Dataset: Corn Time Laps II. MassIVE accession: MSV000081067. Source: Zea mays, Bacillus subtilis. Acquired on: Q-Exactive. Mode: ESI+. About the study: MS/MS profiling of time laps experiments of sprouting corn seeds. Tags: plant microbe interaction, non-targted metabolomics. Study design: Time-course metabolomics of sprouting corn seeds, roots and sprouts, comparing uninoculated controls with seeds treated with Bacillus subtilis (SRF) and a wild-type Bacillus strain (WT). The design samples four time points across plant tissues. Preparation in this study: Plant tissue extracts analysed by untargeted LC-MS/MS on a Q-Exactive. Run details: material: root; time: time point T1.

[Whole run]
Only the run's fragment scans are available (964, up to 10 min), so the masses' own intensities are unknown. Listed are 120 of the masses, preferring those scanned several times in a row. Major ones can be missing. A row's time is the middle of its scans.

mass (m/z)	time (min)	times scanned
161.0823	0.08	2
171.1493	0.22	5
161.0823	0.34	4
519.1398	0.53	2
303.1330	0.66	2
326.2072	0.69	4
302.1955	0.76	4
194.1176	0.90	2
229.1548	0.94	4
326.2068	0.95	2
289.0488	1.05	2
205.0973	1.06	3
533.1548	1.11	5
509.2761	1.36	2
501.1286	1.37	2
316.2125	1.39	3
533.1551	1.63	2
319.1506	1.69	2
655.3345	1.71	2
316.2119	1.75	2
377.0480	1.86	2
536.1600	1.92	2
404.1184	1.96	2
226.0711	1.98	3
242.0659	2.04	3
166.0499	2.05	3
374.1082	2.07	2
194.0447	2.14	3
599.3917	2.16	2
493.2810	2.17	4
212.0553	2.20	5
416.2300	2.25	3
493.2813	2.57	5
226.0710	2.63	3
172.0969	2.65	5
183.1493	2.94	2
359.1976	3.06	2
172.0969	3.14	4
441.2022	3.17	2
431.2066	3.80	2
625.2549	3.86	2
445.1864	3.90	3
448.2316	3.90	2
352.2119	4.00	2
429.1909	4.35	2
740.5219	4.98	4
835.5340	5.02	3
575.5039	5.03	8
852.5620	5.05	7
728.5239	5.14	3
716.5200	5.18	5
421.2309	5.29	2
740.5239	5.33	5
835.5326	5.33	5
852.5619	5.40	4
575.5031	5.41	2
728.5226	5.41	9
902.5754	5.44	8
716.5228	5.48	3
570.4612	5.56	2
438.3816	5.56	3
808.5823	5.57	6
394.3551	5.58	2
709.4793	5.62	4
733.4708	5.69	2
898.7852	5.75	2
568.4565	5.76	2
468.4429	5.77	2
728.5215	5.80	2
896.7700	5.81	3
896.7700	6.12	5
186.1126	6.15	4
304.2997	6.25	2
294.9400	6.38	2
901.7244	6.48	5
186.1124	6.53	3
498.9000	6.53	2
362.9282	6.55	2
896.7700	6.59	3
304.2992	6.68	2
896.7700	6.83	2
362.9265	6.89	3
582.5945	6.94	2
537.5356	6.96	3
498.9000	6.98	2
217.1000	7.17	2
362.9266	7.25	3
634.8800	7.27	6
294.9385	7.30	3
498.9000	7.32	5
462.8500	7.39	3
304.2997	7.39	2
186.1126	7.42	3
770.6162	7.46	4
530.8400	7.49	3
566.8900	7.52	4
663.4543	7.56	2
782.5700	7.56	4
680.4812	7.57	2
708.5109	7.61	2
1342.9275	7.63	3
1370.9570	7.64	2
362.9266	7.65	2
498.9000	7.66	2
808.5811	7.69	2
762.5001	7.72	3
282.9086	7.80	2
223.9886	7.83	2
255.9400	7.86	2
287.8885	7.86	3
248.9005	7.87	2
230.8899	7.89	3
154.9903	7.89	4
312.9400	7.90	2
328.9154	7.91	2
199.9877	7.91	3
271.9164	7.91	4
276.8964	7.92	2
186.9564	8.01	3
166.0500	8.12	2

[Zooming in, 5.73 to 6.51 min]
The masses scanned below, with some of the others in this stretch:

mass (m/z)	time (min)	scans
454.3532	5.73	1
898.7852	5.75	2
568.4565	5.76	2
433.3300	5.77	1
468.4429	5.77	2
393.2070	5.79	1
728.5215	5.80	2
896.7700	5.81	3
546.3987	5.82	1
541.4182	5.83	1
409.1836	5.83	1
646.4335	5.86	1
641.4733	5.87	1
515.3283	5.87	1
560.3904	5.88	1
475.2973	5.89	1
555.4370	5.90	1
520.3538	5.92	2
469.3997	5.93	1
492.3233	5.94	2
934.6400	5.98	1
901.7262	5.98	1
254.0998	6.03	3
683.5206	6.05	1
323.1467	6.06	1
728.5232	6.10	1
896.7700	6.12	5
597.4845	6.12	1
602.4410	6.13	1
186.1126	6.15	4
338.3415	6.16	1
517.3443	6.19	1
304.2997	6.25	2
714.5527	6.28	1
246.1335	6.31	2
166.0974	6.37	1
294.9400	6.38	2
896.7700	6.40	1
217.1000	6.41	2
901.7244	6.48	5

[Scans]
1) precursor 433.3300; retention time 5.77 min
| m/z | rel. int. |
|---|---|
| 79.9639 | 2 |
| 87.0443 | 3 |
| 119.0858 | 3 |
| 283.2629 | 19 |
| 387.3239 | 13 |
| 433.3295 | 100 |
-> Ion formula C27H45O4+; adduct and structure open.
Annotated peaks: 87.0443 = C4H7O2+; 119.0858 = C9H11+; 283.2629 = C18H35O2+; 387.3239 = C26H43O2+; 433.3295 = precursor
Ranked candidates for C27H44O4 [M+H]+: 11% Calcitetrol, C=C1C(=CC=C2CCCC3(C)C2CCC3C(C)CCC(O)C(C)(C)O)CC(O)CC1O; 3% Cc1cc(CCCCCCC(C)(C)C(=O)O)c(C)c(C)c1CCCCC(C)(C)OC=O; 86% something else

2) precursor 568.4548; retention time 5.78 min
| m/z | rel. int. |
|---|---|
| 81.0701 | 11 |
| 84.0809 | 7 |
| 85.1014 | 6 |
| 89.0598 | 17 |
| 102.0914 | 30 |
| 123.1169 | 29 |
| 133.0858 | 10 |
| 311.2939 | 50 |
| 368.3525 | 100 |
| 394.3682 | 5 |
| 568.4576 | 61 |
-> Ion C33H62NO6+, likely [M+H]+ of C33H61NO6; structure open. Likely class: Fatty Acyls. A better scan would help confirm this.
Annotated peaks: 81.0701 = C6H9+; 84.0809 = C5H10N+; 85.1014 = C6H13+; 102.0914 = C5H12NO+; 123.1169 = C9H15+; 311.2939 = C20H39O2+; 368.3525 = C23H46NO2+; 394.3682 = C25H48NO2+; 568.4576 = precursor
Ranked candidates for C33H61NO6 [M+H]+: 18% CCCCCCCCCCCCCCCCCC(=O)OCCN1C(C)(C)CC(OC(=O)CCC(=O)O)CC1(C)C (in silico); 82% something else

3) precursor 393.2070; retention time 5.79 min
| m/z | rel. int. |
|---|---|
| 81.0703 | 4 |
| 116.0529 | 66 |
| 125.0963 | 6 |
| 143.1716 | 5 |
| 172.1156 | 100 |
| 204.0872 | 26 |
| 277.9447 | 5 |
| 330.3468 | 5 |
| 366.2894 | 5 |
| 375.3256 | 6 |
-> Ion C18H37N2OS3+, likely [M+H]+ of C18H36N2OS3; structure open. A better scan would help confirm this.
Annotated peaks: 81.0703 = C6H9+; 116.0529 = C5H10NS+; 125.0963 = C8H13O+; 172.1156 = C9H18NS+; 204.0872 = C9H18NS2+

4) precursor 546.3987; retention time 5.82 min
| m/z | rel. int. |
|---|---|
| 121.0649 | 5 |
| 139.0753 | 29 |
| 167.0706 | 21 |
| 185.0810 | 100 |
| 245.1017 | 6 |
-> Ion formula probably C27H57NNaO8+. Another ion of the same compound would help confirm this.
Annotated peaks: 121.0649 = C8H9O+; 139.0753 = C8H11O2+; 167.0706 = C9H11O3+; 185.0810 = C9H13O4+; 245.1017 = C11H17O6+

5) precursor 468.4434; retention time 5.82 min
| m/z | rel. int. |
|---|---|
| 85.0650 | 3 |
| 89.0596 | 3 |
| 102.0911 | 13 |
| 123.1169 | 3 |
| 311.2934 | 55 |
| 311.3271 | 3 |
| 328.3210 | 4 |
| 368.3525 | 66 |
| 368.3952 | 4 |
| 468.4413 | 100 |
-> Likely CCCCCCCCCCCCCCCCCC(=O)OCCN1C(C)(C)CC(O)CC1(C)C or a close isomer (C29H57NO3, [M+H]+).
Annotated peaks: 85.0650 = C5H9O+; 102.0911 = C5H12NO+; 123.1169 = C9H15+; 311.2934 = C20H39O2+; 328.3210 = C20H42NO2+; 368.3525 = C23H46NO2+; 468.4413 = precursor

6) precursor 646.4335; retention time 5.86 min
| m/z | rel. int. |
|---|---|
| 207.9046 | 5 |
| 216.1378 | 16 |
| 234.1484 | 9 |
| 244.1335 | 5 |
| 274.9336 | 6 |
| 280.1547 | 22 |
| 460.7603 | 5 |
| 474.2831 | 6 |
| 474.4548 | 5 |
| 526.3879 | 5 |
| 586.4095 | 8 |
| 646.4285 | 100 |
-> Ion formula probably C35H61NNaO8+. A better scan would help confirm this.
Annotated peaks: 216.1378 = C14H18NO+; 234.1484 = C14H20NO2+; 244.1335 = C15H18NO2+; 280.1547 = C15H22NO4+; 474.2831 = C25H41NNaO6+; 646.4285 = precursor

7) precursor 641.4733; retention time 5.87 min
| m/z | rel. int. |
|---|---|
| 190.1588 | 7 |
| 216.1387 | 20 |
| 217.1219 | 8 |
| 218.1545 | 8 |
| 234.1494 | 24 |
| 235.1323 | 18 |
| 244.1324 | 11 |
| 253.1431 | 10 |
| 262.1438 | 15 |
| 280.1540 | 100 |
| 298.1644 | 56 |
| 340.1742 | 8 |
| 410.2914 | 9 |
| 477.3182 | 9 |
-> Ion formula probably C35H65N2O8+.
Annotated peaks: 190.1588 = C13H20N+; 216.1387 = C14H18NO+; 217.1219 = C14H17O2+; 218.1545 = C14H20NO+; 234.1494 = C14H20NO2+; 235.1323 = C14H19O3+; 244.1324 = C15H18NO2+; 253.1431 = C14H21O4+; 262.1438 = C15H20NO3+; 280.1540 = C15H22NO4+; 298.1644 = C15H24NO5+; 340.1742 = C17H26NO6+; 410.2914 = C23H40NO5+; 477.3182 = C23H45N2O8+

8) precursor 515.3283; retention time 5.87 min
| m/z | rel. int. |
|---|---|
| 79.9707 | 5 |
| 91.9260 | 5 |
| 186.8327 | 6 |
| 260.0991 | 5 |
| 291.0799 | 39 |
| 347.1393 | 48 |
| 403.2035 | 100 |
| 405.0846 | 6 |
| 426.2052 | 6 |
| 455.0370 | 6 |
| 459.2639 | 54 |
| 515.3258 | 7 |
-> Ion C31H48O4P+, likely [M+H]+ of C31H47O4P; structure open.
Annotated peaks: 291.0799 = C15H16O4P+; 347.1393 = C19H24O4P+; 403.2035 = C23H32O4P+; 459.2639 = C27H40O4P+; 515.3258 = precursor

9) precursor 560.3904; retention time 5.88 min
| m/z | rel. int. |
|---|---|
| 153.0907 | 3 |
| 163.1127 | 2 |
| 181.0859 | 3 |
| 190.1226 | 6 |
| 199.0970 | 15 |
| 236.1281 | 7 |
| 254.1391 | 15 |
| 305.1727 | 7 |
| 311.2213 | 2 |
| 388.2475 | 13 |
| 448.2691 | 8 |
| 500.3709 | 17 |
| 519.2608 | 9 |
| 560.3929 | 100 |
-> Ion formula probably C31H55NNaO6+. Another ion of the same compound would help confirm this.
Annotated peaks: 153.0907 = C9H13O2+; 163.1127 = C11H15O+; 181.0859 = C10H13O3+; 190.1226 = C12H16NO+; 199.0970 = C10H15O4+; 236.1281 = C13H18NO3+; 254.1391 = C13H20NO4+; 305.1727 = C16H26NaO4+; 388.2475 = C21H35NNaO4+; 448.2691 = C23H39NNaO6+; 500.3709 = C29H51NNaO4+; 560.3929 = precursor

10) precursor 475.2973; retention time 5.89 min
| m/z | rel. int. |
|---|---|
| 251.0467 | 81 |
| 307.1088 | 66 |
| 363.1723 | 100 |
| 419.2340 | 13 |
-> [M+H]+ of C28H43O4P; best candidate, uncertain: bis(2,4-ditert-butylphenyl) hydrogen phosphate, CC(C)(C)c1ccc(OP(=O)(O)Oc2ccc(C(C)(C)C)cc2C(C)(C)C)c(C(C)(C)C)c1.
Annotated peaks: 251.0467 = C12H12O4P+; 307.1088 = C16H20O4P+; 363.1723 = C20H28O4P+; 419.2340 = C24H36O4P+
Ranked candidates for C28H43O4P [M+H]+: 59% bis(2,4-ditert-butylphenyl) hydrogen phosphate, CC(C)(C)c1ccc(OP(=O)(O)Oc2ccc(C(C)(C)C)cc2C(C)(C)C)c(C(C)(C)C)c1; 41% something else

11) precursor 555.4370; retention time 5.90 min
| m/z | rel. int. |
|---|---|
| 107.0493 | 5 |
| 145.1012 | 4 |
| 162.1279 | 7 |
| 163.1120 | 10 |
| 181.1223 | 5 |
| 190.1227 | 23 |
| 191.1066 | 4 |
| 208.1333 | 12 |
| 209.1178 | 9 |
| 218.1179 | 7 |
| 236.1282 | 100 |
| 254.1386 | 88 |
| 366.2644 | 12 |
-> Ion formula probably C31H59N2O6+.
Annotated peaks: 107.0493 = C7H7O+; 145.1012 = C11H13+; 162.1279 = C11H16N+; 163.1120 = C11H15O+; 181.1223 = C11H17O2+; 190.1227 = C12H16NO+; 191.1066 = C12H15O2+; 208.1333 = C12H18NO2+; 209.1178 = C12H17O3+; 218.1179 = C13H16NO2+; 236.1282 = C13H18NO3+; 254.1386 = C13H20NO4+; 366.2644 = C21H36NO4+

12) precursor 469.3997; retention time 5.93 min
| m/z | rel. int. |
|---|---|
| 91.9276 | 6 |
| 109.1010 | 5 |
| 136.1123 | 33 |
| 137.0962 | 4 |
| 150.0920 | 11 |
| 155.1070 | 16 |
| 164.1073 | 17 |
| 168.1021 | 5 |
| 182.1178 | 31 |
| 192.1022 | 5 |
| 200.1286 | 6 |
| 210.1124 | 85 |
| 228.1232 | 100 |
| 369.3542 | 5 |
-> Candidate ion formulas, none certain: C27H53N2O4+, score 0.67. The first would be C27H52N2O4 as [M+H]+. Under C27H53N2O4+: assigned ions: 228.1232 C11H18NO4+, 210.1124 C11H16NO3+, 200.1286 C10H18NO3+, 192.1022 C11H14NO2+, 182.1178 C10H16NO2+, 168.1021 C9H14NO2+, 164.1073 C10H14NO+, 155.1070 C9H15O2+, 150.0920 C9H12NO+, 137.0962 C9H13O+, 136.1123 C9H14N+, 109.1010 C8H13+.

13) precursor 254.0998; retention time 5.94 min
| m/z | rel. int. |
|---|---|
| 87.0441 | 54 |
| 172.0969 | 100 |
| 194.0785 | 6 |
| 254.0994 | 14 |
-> [M+Na]+ of C10H17NO5; best candidate, uncertain: 2-[acetyl(2-acetyloxyethyl)amino]ethyl acetate, CC(=O)OCCN(CCOC(C)=O)C(C)=O.
Annotated peaks: 87.0441 = C4H7O2+; 172.0969 = C8H14NO3+; 194.0785 = C8H13NNaO3+; 254.0994 = precursor
Ranked candidates for C10H17NO5 [M+Na]+: 65% 2-[acetyl(2-acetyloxyethyl)amino]ethyl acetate, CC(=O)OCCN(CCOC(C)=O)C(C)=O; 35% something else

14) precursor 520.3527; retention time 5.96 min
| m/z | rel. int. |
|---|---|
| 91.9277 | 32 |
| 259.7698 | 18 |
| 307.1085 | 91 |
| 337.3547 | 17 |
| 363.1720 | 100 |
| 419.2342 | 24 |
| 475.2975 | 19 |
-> [M+NH4]+ of C30H47O4P; best candidate, uncertain: bis(2,4-ditert-butylphenyl) ethyl phosphate, CCOP(=O)(Oc1ccc(C(C)(C)C)cc1C(C)(C)C)Oc1ccc(C(C)(C)C)cc1C(C)(C)C.
Annotated peaks: 307.1085 = C16H20O4P+; 363.1720 = C20H28O4P+; 419.2342 = C24H36O4P+; 475.2975 = C28H44O4P+
Ranked candidates for C30H47O4P [M+NH4]+: 69% bis(2,4-ditert-butylphenyl) ethyl phosphate, CCOP(=O)(Oc1ccc(C(C)(C)C)cc1C(C)(C)C)Oc1ccc(C(C)(C)C)cc1C(C)(C)C; 31% something else

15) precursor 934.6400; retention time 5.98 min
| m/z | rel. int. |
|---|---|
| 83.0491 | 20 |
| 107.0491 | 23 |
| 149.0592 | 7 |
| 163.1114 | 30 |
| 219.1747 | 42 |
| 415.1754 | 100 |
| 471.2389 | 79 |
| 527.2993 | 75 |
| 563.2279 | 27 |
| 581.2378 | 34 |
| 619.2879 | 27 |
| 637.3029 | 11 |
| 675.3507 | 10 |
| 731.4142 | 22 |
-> Likely CC(C)(C)c1cc(CCC(=O)OCC(CO)(COC(=O)CCc2cc(C(C)(C)C)c(O)c(C(C)(C)C)c2)COC(=O)CCc2cc(C(C)(C)C)c(O)c(C(C)(C)C)c2)cc(C(C)(C)C)c1O (C56H84O10, [M+NH4]+).
Annotated peaks: 83.0491 = C5H7O+; 107.0491 = C7H7O+ hydroxybenzyl; 149.0592 = C9H9O2+; 163.1114 = C11H15O+; 219.1747 = C15H23O+ (*Cc1cc(C(C)(C)C)c(O)c(C(C)(C)C)c1); 415.1754 = C23H27O7+; 471.2389 = C27H35O7+; 527.2993 = C31H43O7+; 581.2378 = C32H37O10+; 637.3029 = C36H45O10+
Ranked candidates for C56H84O10 [M+NH4]+: 73% CC(C)(C)c1cc(CCC(=O)OCC(CO)(COC(=O)CCc2cc(C(C)(C)C)c(O)c(C(C)(C)C)c2)COC(=O)CCc2cc(C(C)(C)C)c(O)c(C(C)(C)C)c2)cc(C(C)(C)C)c1O; 27% something else

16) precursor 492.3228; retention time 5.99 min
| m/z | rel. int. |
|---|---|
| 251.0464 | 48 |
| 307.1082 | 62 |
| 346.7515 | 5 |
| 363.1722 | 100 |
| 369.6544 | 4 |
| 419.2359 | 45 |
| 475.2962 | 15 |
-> Elutes with scan 10, and the two masses fit one molecule, C28H43O4P, as [M+H]+ there and [M+NH4]+ here. [M+NH4]+ of C28H43O4P; best candidate, uncertain: bis(2,4-ditert-butylphenyl) hydrogen phosphate, CC(C)(C)c1ccc(OP(=O)(O)Oc2ccc(C(C)(C)C)cc2C(C)(C)C)c(C(C)(C)C)c1. Likely class: Organic phosphoric acids and derivatives.
Annotated peaks: 251.0464 = C12H12O4P+; 307.1082 = C16H20O4P+; 363.1722 = C20H28O4P+; 419.2359 = C24H36O4P+; 475.2962 = C28H44O4P+
Ranked candidates for C28H43O4P [M+NH4]+: 64% bis(2,4-ditert-butylphenyl) hydrogen phosphate, CC(C)(C)c1ccc(OP(=O)(O)Oc2ccc(C(C)(C)C)cc2C(C)(C)C)c(C(C)(C)C)c1; 4% bis(2,6-ditert-butylphenyl) hydrogen phosphate, CC(C)(C)c1cccc(C(C)(C)C)c1OP(=O)(O)Oc1c(C(C)(C)C)cccc1C(C)(C)C; 3% bis(3,5-ditert-butylphenyl) hydrogen phosphate, CC(C)(C)c1cc(OP(=O)(O)Oc2cc(C(C)(C)C)cc(C(C)(C)C)c2)cc(C(C)(C)C)c1; 29% something else

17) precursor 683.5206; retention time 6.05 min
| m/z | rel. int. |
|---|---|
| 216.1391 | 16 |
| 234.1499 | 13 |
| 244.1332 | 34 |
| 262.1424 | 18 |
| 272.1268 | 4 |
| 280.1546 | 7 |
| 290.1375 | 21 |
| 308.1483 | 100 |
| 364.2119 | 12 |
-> Ion formula probably C38H71N2O8+.
Annotated peaks: 216.1391 = C14H18NO+; 234.1499 = C14H20NO2+; 244.1332 = C15H18NO2+; 262.1424 = C15H20NO3+; 272.1268 = C16H18NO3+; 280.1546 = C15H22NO4+; 290.1375 = C16H20NO4+; 308.1483 = C16H22NO5+; 364.2119 = C20H30NO5+

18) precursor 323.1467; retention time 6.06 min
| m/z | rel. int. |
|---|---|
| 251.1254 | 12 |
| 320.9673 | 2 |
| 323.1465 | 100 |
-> Ion formula probably C15H24NaO6+. A better scan would help confirm this.
Annotated peaks: 251.1254 = C12H20NaO4+; 323.1465 = precursor

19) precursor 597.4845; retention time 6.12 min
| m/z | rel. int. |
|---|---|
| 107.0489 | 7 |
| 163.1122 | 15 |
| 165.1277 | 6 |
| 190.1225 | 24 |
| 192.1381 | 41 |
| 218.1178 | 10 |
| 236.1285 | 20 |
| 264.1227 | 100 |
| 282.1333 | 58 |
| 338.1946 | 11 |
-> Ion formula probably C34H65N2O6+. Another ion of the same compound would help confirm this.
Annotated peaks: 107.0489 = C7H7O+; 163.1122 = C11H15O+; 165.1277 = C11H17O+; 190.1225 = C12H16NO+; 192.1381 = C12H18NO+; 218.1178 = C13H16NO2+; 236.1285 = C13H18NO3+; 264.1227 = C14H18NO4+; 282.1333 = C14H20NO5+

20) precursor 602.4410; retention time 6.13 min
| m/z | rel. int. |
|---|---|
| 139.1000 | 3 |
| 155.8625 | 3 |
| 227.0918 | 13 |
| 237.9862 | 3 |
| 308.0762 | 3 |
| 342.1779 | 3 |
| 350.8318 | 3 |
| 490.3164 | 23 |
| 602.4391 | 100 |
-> Ion formula probably C34H61NNaO6+. A better scan would help confirm this.
Annotated peaks: 227.0918 = C11H15O5+; 490.3164 = C26H45NNaO6+; 602.4391 = precursor

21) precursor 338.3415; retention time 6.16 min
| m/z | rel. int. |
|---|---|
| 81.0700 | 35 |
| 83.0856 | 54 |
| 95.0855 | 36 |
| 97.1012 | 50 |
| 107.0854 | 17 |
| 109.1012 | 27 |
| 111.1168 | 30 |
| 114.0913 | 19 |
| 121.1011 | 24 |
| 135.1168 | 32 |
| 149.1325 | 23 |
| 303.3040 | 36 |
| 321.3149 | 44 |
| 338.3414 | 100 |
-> Ion C22H44NO+, likely [M+H]+ of C22H43NO; structure open. Likely class: Fatty Acyls.
Annotated peaks: 81.0700 = C6H9+; 83.0856 = C6H11+; 95.0855 = C7H11+; 97.1012 = C7H13+; 107.0854 = C8H11+; 109.1012 = C8H13+; 111.1168 = C8H15+; 114.0913 = C6H12NO+; 121.1011 = C9H13+; 135.1168 = C10H15+; 149.1325 = C11H17+; 303.3040 = C22H39+; 321.3149 = C22H41O+; 338.3414 = precursor

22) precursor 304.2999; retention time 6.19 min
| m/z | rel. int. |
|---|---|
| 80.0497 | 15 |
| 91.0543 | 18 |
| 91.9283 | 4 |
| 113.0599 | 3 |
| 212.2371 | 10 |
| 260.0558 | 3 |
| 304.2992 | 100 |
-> Tentatively Benzododecinium, CCCCCCCCCCCC[N+](C)(C)Cc1ccccc1 or a related isomer (C21H38N, [M]+).
Annotated peaks: 80.0497 = C5H6N+; 91.0543 = C7H7+; 212.2371 = C14H30N+; 304.2992 = precursor

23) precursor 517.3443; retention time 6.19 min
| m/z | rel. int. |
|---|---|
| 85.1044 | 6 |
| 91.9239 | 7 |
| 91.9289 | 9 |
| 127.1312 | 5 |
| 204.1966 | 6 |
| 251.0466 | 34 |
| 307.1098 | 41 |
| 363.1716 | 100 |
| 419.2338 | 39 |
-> Ion formula probably C31H50O4P+.
Annotated peaks: 251.0466 = C12H12O4P+; 307.1098 = C16H20O4P+; 363.1716 = C20H28O4P+; 419.2338 = C24H36O4P+
Ranked candidates for C31H49O4P [M+H]+: 12% CC(C)OP(=O)(Oc1ccc(C(C)(C)C)cc1C(C)(C)C)Oc1ccc(C(C)(C)C)cc1C(C)(C)C (in silico); 88% something else

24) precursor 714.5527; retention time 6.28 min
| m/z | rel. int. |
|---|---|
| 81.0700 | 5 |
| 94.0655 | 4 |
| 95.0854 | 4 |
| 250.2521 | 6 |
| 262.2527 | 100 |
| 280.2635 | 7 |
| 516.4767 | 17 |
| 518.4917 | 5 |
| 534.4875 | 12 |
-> A weak lead: HexCer 34:2;O3, C40H75NO9, [M+H]+.
Annotated peaks: 81.0700 = C6H9+; 94.0655 = C6H8N+; 95.0854 = C7H11+; 250.2521 = C17H32N+; 262.2527 = C18H32N+; 280.2635 = C18H34NO+; 516.4767 = C34H62NO2+; 518.4917 = C34H64NO2+; 534.4875 = C34H64NO3+

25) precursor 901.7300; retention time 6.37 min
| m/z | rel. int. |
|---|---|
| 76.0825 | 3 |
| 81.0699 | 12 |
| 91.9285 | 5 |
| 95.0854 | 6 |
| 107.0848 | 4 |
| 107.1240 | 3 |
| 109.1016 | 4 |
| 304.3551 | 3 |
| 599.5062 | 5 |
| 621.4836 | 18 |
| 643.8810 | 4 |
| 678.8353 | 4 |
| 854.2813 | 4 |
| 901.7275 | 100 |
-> Ion formula probably C57H98NaO6+.
Annotated peaks: 81.0699 = C6H9+; 95.0854 = C7H11+; 107.0848 = C8H11+; 109.1016 = C8H13+; 599.5062 = C39H67O4+; 621.4836 = C39H66NaO4+; 901.7275 = precursor

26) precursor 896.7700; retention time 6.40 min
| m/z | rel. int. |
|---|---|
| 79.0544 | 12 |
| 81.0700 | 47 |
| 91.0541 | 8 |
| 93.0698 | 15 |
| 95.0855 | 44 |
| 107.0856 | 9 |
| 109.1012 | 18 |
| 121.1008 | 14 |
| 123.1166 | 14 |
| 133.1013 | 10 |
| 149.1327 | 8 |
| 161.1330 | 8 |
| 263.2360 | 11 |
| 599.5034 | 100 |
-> triacylglycerol; TG 54:6; C57H98O6; [M+NH4]+. Only the total of carbons and double bonds is known.
Annotated peaks: 79.0544 = C6H7+; 81.0700 = C6H9+; 91.0541 = C7H7+; 93.0698 = C7H9+; 95.0855 = C7H11+; 107.0856 = C8H11+; 109.1012 = C8H13+; 121.1008 = C9H13+; 123.1166 = C9H15+; 133.1013 = C10H13+; 149.1327 = C11H17+; 161.1330 = C12H17+; 263.2360 = C18H31O+; 599.5034 = C39H67O4+

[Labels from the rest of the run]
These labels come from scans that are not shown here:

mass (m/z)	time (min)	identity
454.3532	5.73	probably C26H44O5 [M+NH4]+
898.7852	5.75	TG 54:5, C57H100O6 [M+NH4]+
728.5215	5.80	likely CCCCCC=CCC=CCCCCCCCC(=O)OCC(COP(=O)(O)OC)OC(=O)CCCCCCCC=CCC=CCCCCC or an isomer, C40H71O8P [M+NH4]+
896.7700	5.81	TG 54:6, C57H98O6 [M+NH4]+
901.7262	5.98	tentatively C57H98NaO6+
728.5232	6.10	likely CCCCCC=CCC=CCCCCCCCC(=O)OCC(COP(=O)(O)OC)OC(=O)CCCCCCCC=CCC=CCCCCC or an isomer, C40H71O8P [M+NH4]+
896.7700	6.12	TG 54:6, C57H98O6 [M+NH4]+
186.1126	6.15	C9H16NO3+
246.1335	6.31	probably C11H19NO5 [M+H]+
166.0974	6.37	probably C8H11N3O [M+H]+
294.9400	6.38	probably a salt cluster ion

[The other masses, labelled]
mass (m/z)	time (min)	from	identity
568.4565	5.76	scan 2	probably C33H61NO6 [M+H]+
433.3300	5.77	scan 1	C27H45O4+
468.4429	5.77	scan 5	likely CCCCCCCCCCCCCCCCCC(=O)OCCN1C(C)(C)CC(O)CC1(C)C or an isomer, C29H57NO3 [M+H]+, usually a lab contaminant
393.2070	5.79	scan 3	probably C18H36N2OS3 [M+H]+
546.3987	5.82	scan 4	tentatively C27H57NNaO8+
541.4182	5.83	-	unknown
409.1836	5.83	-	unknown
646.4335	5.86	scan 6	tentatively C35H61NNaO8+
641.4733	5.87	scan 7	tentatively C35H65N2O8+
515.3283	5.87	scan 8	probably C31H47O4P [M+H]+
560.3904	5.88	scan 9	tentatively C31H55NNaO6+
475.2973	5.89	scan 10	tentatively bis(2,4-ditert-butylphenyl) hydrogen phosphate, C28H43O4P [M+H]+, usually a lab contaminant
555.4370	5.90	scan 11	tentatively C31H59N2O6+
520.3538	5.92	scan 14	tentatively bis(2,4-ditert-butylphenyl) ethyl phosphate, C30H47O4P [M+NH4]+, usually a lab contaminant
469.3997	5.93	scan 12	unknown
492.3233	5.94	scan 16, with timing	probably [M+NH4]+ of the molecule that gives 475.2973 (C28H43O4P), usually a lab contaminant
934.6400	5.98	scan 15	likely CC(C)(C)c1cc(CCC(=O)OCC(CO)(COC(=O)CCc2cc(C(C)(C)C)c(O)c(C(C)(C)C)c2)COC(=O)CCc2cc(C(C)(C)C)c(O)c(C(C)(C)C)c2)cc(C(C)(C)C)c1O, C56H84O10 [M+NH4]+, usually a lab contaminant
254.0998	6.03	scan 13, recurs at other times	tentatively 2-[acetyl(2-acetyloxyethyl)amino]ethyl acetate, C10H17NO5 [M+Na]+, usually a lab contaminant (perhaps background, or a peak's tail)
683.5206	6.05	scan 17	tentatively C38H71N2O8+
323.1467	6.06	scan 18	tentatively C15H24NaO6+
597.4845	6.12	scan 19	tentatively C34H65N2O6+
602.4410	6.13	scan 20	tentatively C34H61NNaO6+
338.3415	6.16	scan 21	probably C22H43NO [M+H]+
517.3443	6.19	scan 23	tentatively C31H50O4P+
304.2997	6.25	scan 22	tentatively Benzododecinium or an isomer, C21H38N [M]+, usually a lab contaminant
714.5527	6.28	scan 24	tentatively HexCer 34:2;O3, C40H75NO9 [M+H]+
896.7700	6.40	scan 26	TG 54:6, C57H98O6 [M+NH4]+
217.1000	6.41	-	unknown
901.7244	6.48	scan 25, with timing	probably [M+Na]+ of the molecule that gives 896.7700 (TG 54:6)

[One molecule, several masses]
- At 5.89 min, 2 masses probably come from one molecule, tentatively bis(2,4-ditert-butylphenyl) hydrogen phosphate (C28H43O4P), usually a lab contaminant: 475.2973 [M+H]+ and 492.3233 [M+NH4]+.
- At 6.40 min, 2 masses probably come from one molecule, TG 54:6 (C57H98O6): 896.7700 [M+NH4]+ and 901.7244 [M+Na]+.